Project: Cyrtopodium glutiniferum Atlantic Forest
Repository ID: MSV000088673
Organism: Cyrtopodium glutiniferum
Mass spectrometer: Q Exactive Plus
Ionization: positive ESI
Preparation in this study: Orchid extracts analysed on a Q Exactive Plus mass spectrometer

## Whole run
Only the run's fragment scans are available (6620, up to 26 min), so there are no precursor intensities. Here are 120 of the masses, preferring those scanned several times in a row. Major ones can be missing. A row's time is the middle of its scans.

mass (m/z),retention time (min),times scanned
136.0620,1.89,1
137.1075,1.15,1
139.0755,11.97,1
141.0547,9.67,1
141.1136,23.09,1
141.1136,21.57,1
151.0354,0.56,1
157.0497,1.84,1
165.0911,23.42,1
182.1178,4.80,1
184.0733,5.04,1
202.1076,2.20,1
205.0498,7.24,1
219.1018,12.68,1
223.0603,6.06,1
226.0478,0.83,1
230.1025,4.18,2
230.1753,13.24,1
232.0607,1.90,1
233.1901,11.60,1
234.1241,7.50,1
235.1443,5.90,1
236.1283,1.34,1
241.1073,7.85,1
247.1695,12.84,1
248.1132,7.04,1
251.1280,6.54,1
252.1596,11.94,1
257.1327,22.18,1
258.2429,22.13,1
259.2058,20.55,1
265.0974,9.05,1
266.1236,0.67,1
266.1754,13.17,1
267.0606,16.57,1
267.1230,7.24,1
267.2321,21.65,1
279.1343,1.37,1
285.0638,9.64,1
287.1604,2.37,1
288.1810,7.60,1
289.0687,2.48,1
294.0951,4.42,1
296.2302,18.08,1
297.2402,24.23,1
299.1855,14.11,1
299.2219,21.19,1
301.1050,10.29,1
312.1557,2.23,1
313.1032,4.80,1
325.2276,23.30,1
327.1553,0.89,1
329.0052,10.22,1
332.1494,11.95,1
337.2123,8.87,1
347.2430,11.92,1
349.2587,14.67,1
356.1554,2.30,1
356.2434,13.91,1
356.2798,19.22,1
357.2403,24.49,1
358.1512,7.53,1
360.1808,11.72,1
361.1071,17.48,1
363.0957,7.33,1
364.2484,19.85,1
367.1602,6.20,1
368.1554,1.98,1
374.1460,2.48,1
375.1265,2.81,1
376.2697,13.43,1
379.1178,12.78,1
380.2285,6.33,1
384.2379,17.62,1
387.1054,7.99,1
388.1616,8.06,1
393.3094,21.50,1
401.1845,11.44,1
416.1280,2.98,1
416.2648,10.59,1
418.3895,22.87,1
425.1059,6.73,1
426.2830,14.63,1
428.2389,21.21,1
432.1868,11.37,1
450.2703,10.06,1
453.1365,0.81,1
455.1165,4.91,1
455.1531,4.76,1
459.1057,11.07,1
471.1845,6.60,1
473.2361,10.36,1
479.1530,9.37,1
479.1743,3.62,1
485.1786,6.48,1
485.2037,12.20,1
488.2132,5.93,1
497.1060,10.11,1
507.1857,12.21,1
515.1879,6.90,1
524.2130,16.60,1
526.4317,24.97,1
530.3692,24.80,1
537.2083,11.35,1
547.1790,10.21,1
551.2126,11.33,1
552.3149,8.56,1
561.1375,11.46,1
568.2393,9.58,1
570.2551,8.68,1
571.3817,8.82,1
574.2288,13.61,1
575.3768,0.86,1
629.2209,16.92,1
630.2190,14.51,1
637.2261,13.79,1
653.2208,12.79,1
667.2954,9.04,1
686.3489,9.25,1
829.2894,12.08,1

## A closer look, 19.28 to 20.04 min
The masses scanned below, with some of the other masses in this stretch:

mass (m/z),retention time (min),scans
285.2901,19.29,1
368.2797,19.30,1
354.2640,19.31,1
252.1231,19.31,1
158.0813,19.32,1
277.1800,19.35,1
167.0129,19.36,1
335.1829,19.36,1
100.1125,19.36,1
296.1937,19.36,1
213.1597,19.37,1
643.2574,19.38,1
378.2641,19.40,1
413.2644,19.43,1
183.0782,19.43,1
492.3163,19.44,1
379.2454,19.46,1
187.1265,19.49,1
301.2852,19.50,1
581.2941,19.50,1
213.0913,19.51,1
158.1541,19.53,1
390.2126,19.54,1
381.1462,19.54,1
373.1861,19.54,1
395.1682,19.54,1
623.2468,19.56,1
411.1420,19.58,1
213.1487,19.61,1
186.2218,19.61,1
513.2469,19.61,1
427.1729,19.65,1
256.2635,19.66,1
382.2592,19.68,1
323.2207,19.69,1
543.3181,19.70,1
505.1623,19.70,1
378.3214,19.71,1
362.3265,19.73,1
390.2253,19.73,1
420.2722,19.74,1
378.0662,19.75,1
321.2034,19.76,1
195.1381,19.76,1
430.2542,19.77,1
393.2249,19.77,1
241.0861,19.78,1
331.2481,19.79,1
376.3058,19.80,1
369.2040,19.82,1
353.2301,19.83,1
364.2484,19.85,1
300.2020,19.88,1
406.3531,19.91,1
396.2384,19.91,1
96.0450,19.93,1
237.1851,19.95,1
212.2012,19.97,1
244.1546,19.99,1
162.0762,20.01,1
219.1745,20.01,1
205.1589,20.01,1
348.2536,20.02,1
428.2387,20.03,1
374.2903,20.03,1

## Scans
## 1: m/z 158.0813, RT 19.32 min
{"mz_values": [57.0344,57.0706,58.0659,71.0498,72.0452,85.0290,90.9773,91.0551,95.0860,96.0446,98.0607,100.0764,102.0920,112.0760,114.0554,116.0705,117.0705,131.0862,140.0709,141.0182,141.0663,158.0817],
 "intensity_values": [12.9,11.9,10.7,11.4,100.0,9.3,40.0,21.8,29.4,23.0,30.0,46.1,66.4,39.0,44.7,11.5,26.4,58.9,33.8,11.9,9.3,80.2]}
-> C7H12NO3+; most likely C7H11NO3 as [M+H]+. No structure assigned.
Peaks: 158.0817: C7H12NO3+ (precursor) | 140.0709: C7H10NO2+ loss of H2O | 116.0705: C5H10NO2+ loss of C2H2O | 114.0554: C5H8NO2+ loss of C2H4O | 112.0760: C6H10NO+ loss of CH2O2 | 102.0920: C5H12NO+ loss of C2O2 | 100.0764: C5H10NO+ loss of C2H2O2 | 98.0607: C5H8NO+ loss of C2H4O2 | 96.0446: C5H6NO+ loss of C2H6O2 | 85.0290: C4H5O2+ loss of C3H7NO | 72.0452: C3H6NO+ loss of C4H6O2 | 71.0498: C4H7O+ loss of C3H5NO2 | 58.0659: C3H8N+ | 57.0706: C4H9+ | 57.0344: C3H5O+

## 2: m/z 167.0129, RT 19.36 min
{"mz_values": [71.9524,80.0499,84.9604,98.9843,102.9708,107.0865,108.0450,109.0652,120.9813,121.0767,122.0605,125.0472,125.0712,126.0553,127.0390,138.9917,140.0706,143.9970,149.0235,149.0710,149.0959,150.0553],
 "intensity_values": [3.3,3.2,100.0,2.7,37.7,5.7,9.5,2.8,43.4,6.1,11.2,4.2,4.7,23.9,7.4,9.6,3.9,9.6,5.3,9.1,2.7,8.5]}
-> Reads as calcium adduct ion (CaC5H7N2O2+).

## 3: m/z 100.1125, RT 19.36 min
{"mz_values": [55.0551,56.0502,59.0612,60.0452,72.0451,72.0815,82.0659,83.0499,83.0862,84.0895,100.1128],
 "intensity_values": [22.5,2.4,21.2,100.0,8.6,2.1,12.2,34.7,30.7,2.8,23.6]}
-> Ion formula C6H14N+; adduct and structure open.

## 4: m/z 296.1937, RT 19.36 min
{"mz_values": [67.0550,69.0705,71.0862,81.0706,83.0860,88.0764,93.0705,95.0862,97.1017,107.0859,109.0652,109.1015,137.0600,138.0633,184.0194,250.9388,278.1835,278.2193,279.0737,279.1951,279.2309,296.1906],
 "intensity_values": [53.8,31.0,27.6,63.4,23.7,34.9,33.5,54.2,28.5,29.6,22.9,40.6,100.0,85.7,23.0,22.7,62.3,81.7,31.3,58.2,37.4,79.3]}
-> Ion formula probably C17H27O4+. The selected precursor is its M+1 isotope peak.

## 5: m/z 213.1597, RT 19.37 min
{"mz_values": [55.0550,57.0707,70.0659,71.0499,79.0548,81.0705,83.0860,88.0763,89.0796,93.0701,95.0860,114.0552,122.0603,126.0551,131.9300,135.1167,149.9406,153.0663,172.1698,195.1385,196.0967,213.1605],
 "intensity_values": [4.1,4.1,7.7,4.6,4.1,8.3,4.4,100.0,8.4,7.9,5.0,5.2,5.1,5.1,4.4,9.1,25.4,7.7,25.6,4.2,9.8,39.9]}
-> Ion formula probably C11H21N2O2+.
Peaks: 213.1605: C11H21N2O2+ (precursor) | 135.1167: C10H15+ loss of CH6N2O2 | 126.0551: C6H8NO2+ loss of C5H13N | 114.0552: C5H8NO2+ loss of C6H13N | 95.0860: C7H11+ | 93.0701: C7H9+ | 88.0763: C4H10NO+ | 83.0860: C6H11+ | 81.0705: C6H9+ | 79.0548: C6H7+ | 71.0499: C4H7O+ | 70.0659: C4H8N+ | 57.0707: C4H9+ | 55.0550: C4H7+

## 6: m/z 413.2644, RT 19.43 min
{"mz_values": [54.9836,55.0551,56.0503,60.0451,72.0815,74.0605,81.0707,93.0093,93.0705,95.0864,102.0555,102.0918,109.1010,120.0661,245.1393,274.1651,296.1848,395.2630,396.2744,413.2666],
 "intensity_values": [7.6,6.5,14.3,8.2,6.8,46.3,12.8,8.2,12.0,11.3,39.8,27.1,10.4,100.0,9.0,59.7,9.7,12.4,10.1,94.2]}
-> By mass alone: 120.0661 C4H10NO3+, 102.0918 C5H12NO+, 102.0555 C4H8NO2+, 93.0705 C7H9+, 81.0707 C6H9+, 74.0605 C3H8NO+, 72.0815 C4H10N+, 60.0451 C2H6NO+.

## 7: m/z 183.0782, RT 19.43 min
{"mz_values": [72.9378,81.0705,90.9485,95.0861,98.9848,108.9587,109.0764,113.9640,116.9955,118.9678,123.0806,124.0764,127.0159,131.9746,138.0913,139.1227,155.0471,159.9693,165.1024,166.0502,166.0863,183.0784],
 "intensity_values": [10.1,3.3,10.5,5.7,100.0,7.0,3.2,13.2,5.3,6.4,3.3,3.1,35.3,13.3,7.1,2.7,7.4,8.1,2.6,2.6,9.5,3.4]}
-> [M+H]+ of C6H15O4P; a weak lead is Triethyl phosphate, CCOP(=O)(OCC)OCC or something close to it.
Peaks: 183.0784: C6H16O4P+ (precursor) | 155.0471: C4H12O4P+ loss of C2H4 | 127.0159: C2H8O4P+ loss of C4H8 | 98.9848: H4O4P+ loss of C6H12
Chance of each structure for C6H15O4P [M+H]+: Triethyl phosphate, CCOP(=O)(OCC)OCC (0.17) | not listed (0.83)

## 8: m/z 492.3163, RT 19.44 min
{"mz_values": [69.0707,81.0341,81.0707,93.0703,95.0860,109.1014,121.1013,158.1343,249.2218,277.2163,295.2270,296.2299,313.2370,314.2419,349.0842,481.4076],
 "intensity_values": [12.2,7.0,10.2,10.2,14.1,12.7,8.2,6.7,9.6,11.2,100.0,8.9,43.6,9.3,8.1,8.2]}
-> C24H46NO9+; most likely C24H42O9 as [M+NH4]+. No structure assigned.

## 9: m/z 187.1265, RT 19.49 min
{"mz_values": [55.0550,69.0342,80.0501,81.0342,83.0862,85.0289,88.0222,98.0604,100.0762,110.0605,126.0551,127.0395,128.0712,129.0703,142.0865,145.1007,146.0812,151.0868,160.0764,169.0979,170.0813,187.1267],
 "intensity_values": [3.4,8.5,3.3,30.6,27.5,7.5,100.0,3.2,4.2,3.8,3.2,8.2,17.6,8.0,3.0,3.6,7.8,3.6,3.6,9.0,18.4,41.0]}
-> [M+H]+ of C9H18N2S; a weak lead is 3-cyclohexyl-1,1-dimethylthiourea, CN(C)C(=S)NC1CCCCC1 or something close to it.
Peaks: 187.1267: C9H19N2S+ (precursor) | 88.0222: C3H6NS+ loss of C6H13N | 83.0862: C6H11+
Chance of each structure for C9H18N2S [M+H]+: 3-cyclohexyl-1,1-dimethylthiourea, CN(C)C(=S)NC1CCCCC1 (0.34) | not listed (0.66)

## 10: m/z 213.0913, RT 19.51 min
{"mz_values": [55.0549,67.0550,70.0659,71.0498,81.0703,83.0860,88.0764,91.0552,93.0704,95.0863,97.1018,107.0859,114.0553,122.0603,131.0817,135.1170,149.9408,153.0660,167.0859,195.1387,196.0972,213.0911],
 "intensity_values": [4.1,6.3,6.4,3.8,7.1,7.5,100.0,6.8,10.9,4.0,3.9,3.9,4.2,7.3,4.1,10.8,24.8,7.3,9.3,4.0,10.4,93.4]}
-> Ion formula probably C14H13O2+.

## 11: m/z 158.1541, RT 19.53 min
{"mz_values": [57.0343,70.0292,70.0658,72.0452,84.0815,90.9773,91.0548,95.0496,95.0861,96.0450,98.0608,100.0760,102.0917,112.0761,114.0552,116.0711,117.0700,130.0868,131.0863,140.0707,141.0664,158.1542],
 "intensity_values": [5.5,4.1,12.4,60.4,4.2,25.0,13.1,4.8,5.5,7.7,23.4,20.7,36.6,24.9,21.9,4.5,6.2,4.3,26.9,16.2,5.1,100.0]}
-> C9H20NO+; most likely C9H19NO as [M+H]+. No structure assigned.

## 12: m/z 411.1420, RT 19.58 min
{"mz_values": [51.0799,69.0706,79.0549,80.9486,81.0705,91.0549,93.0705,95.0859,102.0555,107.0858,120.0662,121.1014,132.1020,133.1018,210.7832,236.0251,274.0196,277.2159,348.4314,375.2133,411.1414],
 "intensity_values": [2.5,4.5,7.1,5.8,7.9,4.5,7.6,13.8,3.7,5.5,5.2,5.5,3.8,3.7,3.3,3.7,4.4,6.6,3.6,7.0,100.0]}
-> C18H28KO8+; most likely C18H28O8 as [M+K]+. No structure assigned. Another ion of the same compound would help confirm this.
Peaks: 411.1414: C18H28KO8+ (precursor) | 133.1018: C10H13+ | 121.1014: C9H13+ | 107.0858: C8H11+ | 95.0859: C7H11+ | 93.0705: C7H9+ | 91.0549: C7H7+ | 81.0705: C6H9+ | 79.0549: C6H7+ | 69.0706: C5H9+

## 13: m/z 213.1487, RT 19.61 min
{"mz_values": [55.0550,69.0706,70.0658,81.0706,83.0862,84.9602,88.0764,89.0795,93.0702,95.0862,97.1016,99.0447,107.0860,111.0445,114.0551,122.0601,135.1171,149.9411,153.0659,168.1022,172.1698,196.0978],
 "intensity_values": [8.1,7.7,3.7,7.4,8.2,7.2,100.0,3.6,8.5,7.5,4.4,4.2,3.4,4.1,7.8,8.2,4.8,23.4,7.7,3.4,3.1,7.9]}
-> C12H21O3+; most likely C12H20O3 as [M+H]+. No structure assigned. Much of the strong signal is not assigned to this ion.

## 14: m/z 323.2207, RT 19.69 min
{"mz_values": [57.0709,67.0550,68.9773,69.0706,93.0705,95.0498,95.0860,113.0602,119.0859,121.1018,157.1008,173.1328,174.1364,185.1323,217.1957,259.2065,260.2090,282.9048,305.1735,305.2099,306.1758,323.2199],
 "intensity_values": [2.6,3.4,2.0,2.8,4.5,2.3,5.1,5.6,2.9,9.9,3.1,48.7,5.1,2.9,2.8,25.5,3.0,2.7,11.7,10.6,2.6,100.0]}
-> Neutral losses: H2O to 305.2099, CH2O2 + H2O to 259.2065. By mass alone: 173.1328 C13H17+, 121.1018 C9H13+, 119.0859 C9H11+, 113.0602 C6H9O2+, 95.0860 C7H11+, 93.0705 C7H9+, 69.0706 C5H9+.

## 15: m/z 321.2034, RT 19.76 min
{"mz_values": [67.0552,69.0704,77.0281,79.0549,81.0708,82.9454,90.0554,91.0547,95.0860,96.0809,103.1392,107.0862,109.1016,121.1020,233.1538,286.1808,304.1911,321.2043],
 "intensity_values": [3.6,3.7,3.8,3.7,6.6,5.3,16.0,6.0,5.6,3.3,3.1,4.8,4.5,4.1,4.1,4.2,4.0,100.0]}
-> By mass alone: 121.1020 C9H13+, 109.1016 C8H13+, 107.0862 C8H11+, 96.0809 C6H10N+, 95.0860 C7H11+, 91.0547 C7H7+, 90.0554 C3H8NO2+, 79.0549 C6H7+, 69.0704 C5H9+. Possible markers: 91.0547 (benzyl or tropylium).

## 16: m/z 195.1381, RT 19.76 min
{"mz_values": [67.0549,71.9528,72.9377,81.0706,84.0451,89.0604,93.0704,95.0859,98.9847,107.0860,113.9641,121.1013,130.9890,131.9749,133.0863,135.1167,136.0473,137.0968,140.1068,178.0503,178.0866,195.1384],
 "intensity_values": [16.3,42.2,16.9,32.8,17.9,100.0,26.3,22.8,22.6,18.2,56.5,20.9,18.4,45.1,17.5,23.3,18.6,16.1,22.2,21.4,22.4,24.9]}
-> C12H19O2+; most likely C12H18O2 as [M+H]+. No structure assigned.

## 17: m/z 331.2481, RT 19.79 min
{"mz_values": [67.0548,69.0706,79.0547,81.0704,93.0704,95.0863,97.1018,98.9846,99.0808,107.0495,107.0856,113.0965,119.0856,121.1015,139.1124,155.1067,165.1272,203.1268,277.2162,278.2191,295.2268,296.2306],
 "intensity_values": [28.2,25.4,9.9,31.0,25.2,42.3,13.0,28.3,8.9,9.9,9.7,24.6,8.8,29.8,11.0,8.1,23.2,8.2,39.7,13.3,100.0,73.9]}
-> Ion formula probably C18H35O5+.

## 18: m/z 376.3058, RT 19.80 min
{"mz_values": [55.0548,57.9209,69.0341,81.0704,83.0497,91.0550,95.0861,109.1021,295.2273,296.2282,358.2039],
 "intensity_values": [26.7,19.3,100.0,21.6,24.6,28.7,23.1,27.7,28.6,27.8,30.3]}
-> Ion formula probably C20H42NO5+.
Peaks: 295.2273: C18H31O3+ | 109.1021: C8H13+ | 95.0861: C7H11+ | 91.0550: C7H7+ | 83.0497: C5H7O+ | 81.0704: C6H9+ | 69.0341: C4H5O+ | 55.0548: C4H7+

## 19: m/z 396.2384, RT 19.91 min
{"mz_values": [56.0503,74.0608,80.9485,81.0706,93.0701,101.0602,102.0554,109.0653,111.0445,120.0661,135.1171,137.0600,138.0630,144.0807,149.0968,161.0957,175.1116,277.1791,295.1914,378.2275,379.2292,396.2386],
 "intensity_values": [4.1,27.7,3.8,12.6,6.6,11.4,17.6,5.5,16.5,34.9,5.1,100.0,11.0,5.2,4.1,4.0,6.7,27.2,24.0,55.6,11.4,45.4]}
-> C21H34NO6+; most likely C21H33NO6 as [M+H]+. No structure assigned. Likely class: Carboxylic acids and derivatives.
Peaks: 396.2386: C21H34NO6+ (precursor) | 295.1914: C17H27O4+ | 175.1116: C12H15O+ | 149.0968: C10H13O+ | 144.0807: C10H10N+ | 137.0600: C8H9O2+ | 135.1171: C10H15+ | 120.0661: C4H10NO3+ | 111.0445: C6H7O2+ | 109.0653: C7H9O+ | 102.0554: C4H8NO2+ | 101.0602: C5H9O2+ | 93.0701: C7H9+ | 81.0706: C6H9+ | 74.0608: C3H8NO+ | 56.0503: C3H6N+

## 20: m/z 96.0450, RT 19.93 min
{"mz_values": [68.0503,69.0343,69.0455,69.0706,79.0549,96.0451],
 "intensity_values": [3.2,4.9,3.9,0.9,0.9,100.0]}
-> Neutral losses: HCN to 69.0343, CO to 68.0503.

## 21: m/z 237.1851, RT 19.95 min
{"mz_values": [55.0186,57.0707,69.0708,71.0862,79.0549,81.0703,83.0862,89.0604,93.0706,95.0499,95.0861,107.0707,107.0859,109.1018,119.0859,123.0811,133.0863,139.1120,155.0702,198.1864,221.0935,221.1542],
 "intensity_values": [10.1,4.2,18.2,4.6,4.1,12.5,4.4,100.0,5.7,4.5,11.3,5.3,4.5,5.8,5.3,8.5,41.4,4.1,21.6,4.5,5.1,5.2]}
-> C15H25O2+; most likely C15H24O2 as [M+H]+. No structure assigned.
Peaks: 221.1542: C14H21O2+ loss of CH4 | 139.1120: C9H15O+ loss of C6H10O | 123.0811: C8H11O+ | 119.0859: C9H11+ | 109.1018: C8H13+ | 107.0859: C8H11+ | 95.0861: C7H11+ | 95.0499: C6H7O+ | 93.0706: C7H9+ | 83.0862: C6H11+ | 81.0703: C6H9+ | 79.0549: C6H7+ | 71.0862: C5H11+ | 69.0708: C5H9+ | 57.0707: C4H9+ | 55.0186: C3H3O+

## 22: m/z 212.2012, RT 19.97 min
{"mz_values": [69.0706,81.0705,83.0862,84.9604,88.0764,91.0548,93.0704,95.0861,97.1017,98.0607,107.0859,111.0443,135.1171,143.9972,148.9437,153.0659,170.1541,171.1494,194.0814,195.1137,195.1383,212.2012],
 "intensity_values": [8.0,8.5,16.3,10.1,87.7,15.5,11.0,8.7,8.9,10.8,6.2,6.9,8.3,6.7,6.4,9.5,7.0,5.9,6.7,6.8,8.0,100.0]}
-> C13H26NO+; most likely C13H25NO as [M+H]+. No structure assigned.
Peaks: 212.2012: C13H26NO+ (precursor) | 170.1541: C10H20NO+ loss of C3H6 | 135.1171: C10H15+ | 107.0859: C8H11+ | 98.0607: C5H8NO+ | 97.1017: C7H13+ | 95.0861: C7H11+ | 93.0704: C7H9+ | 91.0548: C7H7+ | 88.0764: C4H10NO+ | 83.0862: C6H11+ | 81.0705: C6H9+ | 69.0706: C5H9+

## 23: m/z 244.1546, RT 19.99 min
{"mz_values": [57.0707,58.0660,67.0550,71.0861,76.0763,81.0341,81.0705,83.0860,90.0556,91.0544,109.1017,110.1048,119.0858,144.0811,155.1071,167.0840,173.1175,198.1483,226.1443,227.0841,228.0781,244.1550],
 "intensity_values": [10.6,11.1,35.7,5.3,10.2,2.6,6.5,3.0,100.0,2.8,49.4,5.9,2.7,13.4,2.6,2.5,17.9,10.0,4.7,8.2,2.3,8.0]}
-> Ion formula C12H22NO4+; adduct and structure open. Likely class: Carboxylic acids and derivatives.
Peaks: 244.1550: C12H22NO4+ (precursor) | 226.1443: C12H20NO3+ loss of H2O | 173.1175: C9H17O3+ loss of C3H5NO | 144.0811: C10H10N+ | 109.1017: C8H13+ | 90.0556: C3H8NO2+ | 81.0705: C6H9+ | 76.0763: C3H10NO+ | 71.0861: C5H11+ | 67.0550: C5H7+ | 58.0660: C3H8N+ | 57.0707: C4H9+

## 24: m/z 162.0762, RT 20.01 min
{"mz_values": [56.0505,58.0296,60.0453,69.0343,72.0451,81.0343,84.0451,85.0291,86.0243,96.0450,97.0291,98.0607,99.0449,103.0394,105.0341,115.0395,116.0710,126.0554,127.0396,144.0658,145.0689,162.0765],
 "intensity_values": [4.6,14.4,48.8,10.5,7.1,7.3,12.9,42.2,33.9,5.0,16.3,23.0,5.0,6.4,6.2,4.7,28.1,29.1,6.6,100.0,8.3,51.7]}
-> Ion formula C6H12NO4+; adduct and structure open.
Peaks: 162.0765: C6H12NO4+ (precursor) | 144.0658: C6H10NO3+ loss of H2O | 127.0396: C6H7O3+ loss of H2O + NH3 | 126.0554: C6H8NO2+ loss of 2 H2O | 116.0710: C5H10NO2+ loss of CH2O2 | 115.0395: C5H7O3+ loss of CH5NO | 103.0394: C4H7O3+ loss of C2H5NO | 99.0449: C5H7O2+ loss of CH5NO2 | 98.0607: C5H8NO+ loss of CH2O2 + H2O | 97.0291: C5H5O2+ | 96.0450: C5H6NO+ | 86.0243: C3H4NO2+ loss of C3H8O2 | 85.0291: C4H5O2+ loss of C2H7NO2 | 84.0451: C4H6NO+ loss of C2H6O3 | 81.0343: C5H5O+ | 72.0451: C3H6NO+ loss of C3H6O3 | 69.0343: C4H5O+ loss of C2H7NO3 | 60.0453: C2H6NO+ | 58.0296: C2H4NO+ | 56.0505: C3H6N+
Chance of each structure: 2-amino-3,4,5,6-tetrahydroxyhexanal, NC(C=O)C(O)C(O)C(O)CO as [M+H-H2O]+ (0.11) | Glucosamine, NC1C(O)OC(CO)C(O)C1O as [M+H-H2O]+ (0.05) | 3-amino-2,3-dideoxy-scyllo-inosose, NC1CC(=O)C(O)C(O)C1O as [M+H]+ (0.03) | not listed (0.81)

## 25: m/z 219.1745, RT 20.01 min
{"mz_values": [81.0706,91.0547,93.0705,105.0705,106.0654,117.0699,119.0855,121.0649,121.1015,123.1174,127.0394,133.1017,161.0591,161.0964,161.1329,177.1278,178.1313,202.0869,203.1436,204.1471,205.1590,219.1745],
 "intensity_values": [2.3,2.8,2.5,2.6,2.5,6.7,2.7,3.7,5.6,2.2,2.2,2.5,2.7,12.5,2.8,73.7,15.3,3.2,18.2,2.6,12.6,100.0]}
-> Ion formula C15H23O+; adduct and structure open.
Peaks: 219.1745: C15H23O+ (precursor) | 205.1590: C14H21O+ loss of CH2 | 203.1436: C14H19O+ loss of CH4 | 177.1278: C12H17O+ loss of C3H6 | 161.0964: C11H13O+ loss of C4H10 | 121.1015: C9H13+ loss of C6H10O | 121.0649: C8H9O+ loss of C7H14 | 117.0699: C9H9+
Chance of each structure for C15H24O2 [M+H-H2O]+: 3,5-Di-tert-butyl-4-hydroxybenzyl alcohol, CC(C)(C)c1cc(CO)cc(C(C)(C)C)c1O (0.14) | not listed (0.86)

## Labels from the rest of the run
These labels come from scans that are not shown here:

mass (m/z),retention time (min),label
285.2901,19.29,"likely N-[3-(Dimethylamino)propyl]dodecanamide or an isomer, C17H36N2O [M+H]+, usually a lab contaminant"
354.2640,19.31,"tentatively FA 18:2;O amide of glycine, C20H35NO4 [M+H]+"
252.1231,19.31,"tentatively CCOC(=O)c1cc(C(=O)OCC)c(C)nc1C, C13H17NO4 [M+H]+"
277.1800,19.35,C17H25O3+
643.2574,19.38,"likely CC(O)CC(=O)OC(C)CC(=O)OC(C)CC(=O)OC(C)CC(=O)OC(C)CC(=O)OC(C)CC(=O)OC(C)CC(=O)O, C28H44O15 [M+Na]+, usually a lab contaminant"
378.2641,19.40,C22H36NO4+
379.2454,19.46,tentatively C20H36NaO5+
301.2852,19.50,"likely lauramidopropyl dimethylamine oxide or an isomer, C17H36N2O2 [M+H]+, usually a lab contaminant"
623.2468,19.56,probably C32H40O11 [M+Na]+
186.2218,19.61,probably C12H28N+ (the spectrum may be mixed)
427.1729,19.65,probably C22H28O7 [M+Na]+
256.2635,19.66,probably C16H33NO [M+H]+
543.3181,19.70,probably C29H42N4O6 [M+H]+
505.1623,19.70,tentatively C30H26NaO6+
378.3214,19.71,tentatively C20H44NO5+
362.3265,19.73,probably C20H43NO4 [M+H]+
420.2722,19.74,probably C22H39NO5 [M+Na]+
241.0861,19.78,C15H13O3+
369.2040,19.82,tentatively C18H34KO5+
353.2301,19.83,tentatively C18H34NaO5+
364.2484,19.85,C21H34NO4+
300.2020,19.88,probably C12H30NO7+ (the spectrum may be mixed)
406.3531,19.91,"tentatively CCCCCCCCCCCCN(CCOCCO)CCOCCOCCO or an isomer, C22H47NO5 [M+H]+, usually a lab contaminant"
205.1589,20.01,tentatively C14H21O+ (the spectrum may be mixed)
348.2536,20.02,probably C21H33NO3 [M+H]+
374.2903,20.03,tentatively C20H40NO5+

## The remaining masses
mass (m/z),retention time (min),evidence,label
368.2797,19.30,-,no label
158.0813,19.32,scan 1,probably C7H11NO3 [M+H]+
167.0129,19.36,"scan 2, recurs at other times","probably a calcium adduct ion (perhaps background, or a peak's tail)"
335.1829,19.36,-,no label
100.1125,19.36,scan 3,probably C6H14N+
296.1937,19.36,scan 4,perhaps an isotope peak of C17H27O4+
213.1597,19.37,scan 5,tentatively C11H21N2O2+
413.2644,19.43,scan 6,no label
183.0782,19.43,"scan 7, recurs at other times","tentatively Triethyl phosphate or an isomer, C6H15O4P [M+H]+, usually a lab contaminant (perhaps background, or a peak's tail)"
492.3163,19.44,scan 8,probably C24H42O9 [M+NH4]+
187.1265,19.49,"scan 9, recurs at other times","tentatively 3-cyclohexyl-1,1-dimethylthiourea or an isomer, C9H18N2S [M+H]+ (perhaps background, or a peak's tail)"
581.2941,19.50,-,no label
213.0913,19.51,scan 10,tentatively C14H13O2+
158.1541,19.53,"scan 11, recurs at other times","probably C9H19NO [M+H]+ (perhaps background, or a peak's tail)"
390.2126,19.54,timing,probably [M+NH4]+ of the molecule that gives 411.1420 (C18H28O8)
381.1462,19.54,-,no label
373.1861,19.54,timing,probably [M+H]+ of the molecule that gives 411.1420 (C18H28O8)
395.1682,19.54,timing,probably [M+Na]+ of the molecule that gives 411.1420 (C18H28O8)
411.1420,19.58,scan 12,probably C18H28O8 [M+K]+
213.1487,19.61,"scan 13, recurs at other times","probably C12H20O3 [M+H]+ (the spectrum may be mixed) (perhaps background, or a peak's tail)"
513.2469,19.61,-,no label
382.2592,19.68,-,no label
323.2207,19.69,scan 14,no label
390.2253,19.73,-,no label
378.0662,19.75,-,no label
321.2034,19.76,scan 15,no label
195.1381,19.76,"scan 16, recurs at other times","probably C12H18O2 [M+H]+ (perhaps background, or a peak's tail)"
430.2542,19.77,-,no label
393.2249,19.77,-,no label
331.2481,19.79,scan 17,tentatively C18H35O5+
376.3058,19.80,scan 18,tentatively C20H42NO5+
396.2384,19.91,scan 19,probably C21H33NO6 [M+H]+
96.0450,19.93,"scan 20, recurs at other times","no label (perhaps background, or a peak's tail)"
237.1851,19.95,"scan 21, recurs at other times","probably C15H24O2 [M+H]+ (perhaps background, or a peak's tail)"
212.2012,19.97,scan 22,probably C13H25NO [M+H]+
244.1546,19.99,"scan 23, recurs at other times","C12H22NO4+ (perhaps background, or a peak's tail)"
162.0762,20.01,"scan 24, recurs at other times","C6H12NO4+ (perhaps background, or a peak's tail)"
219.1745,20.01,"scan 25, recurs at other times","C15H23O+ (perhaps background, or a peak's tail)"
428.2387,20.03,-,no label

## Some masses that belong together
- At 19.58 min, 4 masses probably come from one molecule, C18H28O8: 411.1420 [M+K]+, 373.1861 [M+H]+, 395.1682 [M+Na]+ and 390.2126 [M+NH4]+.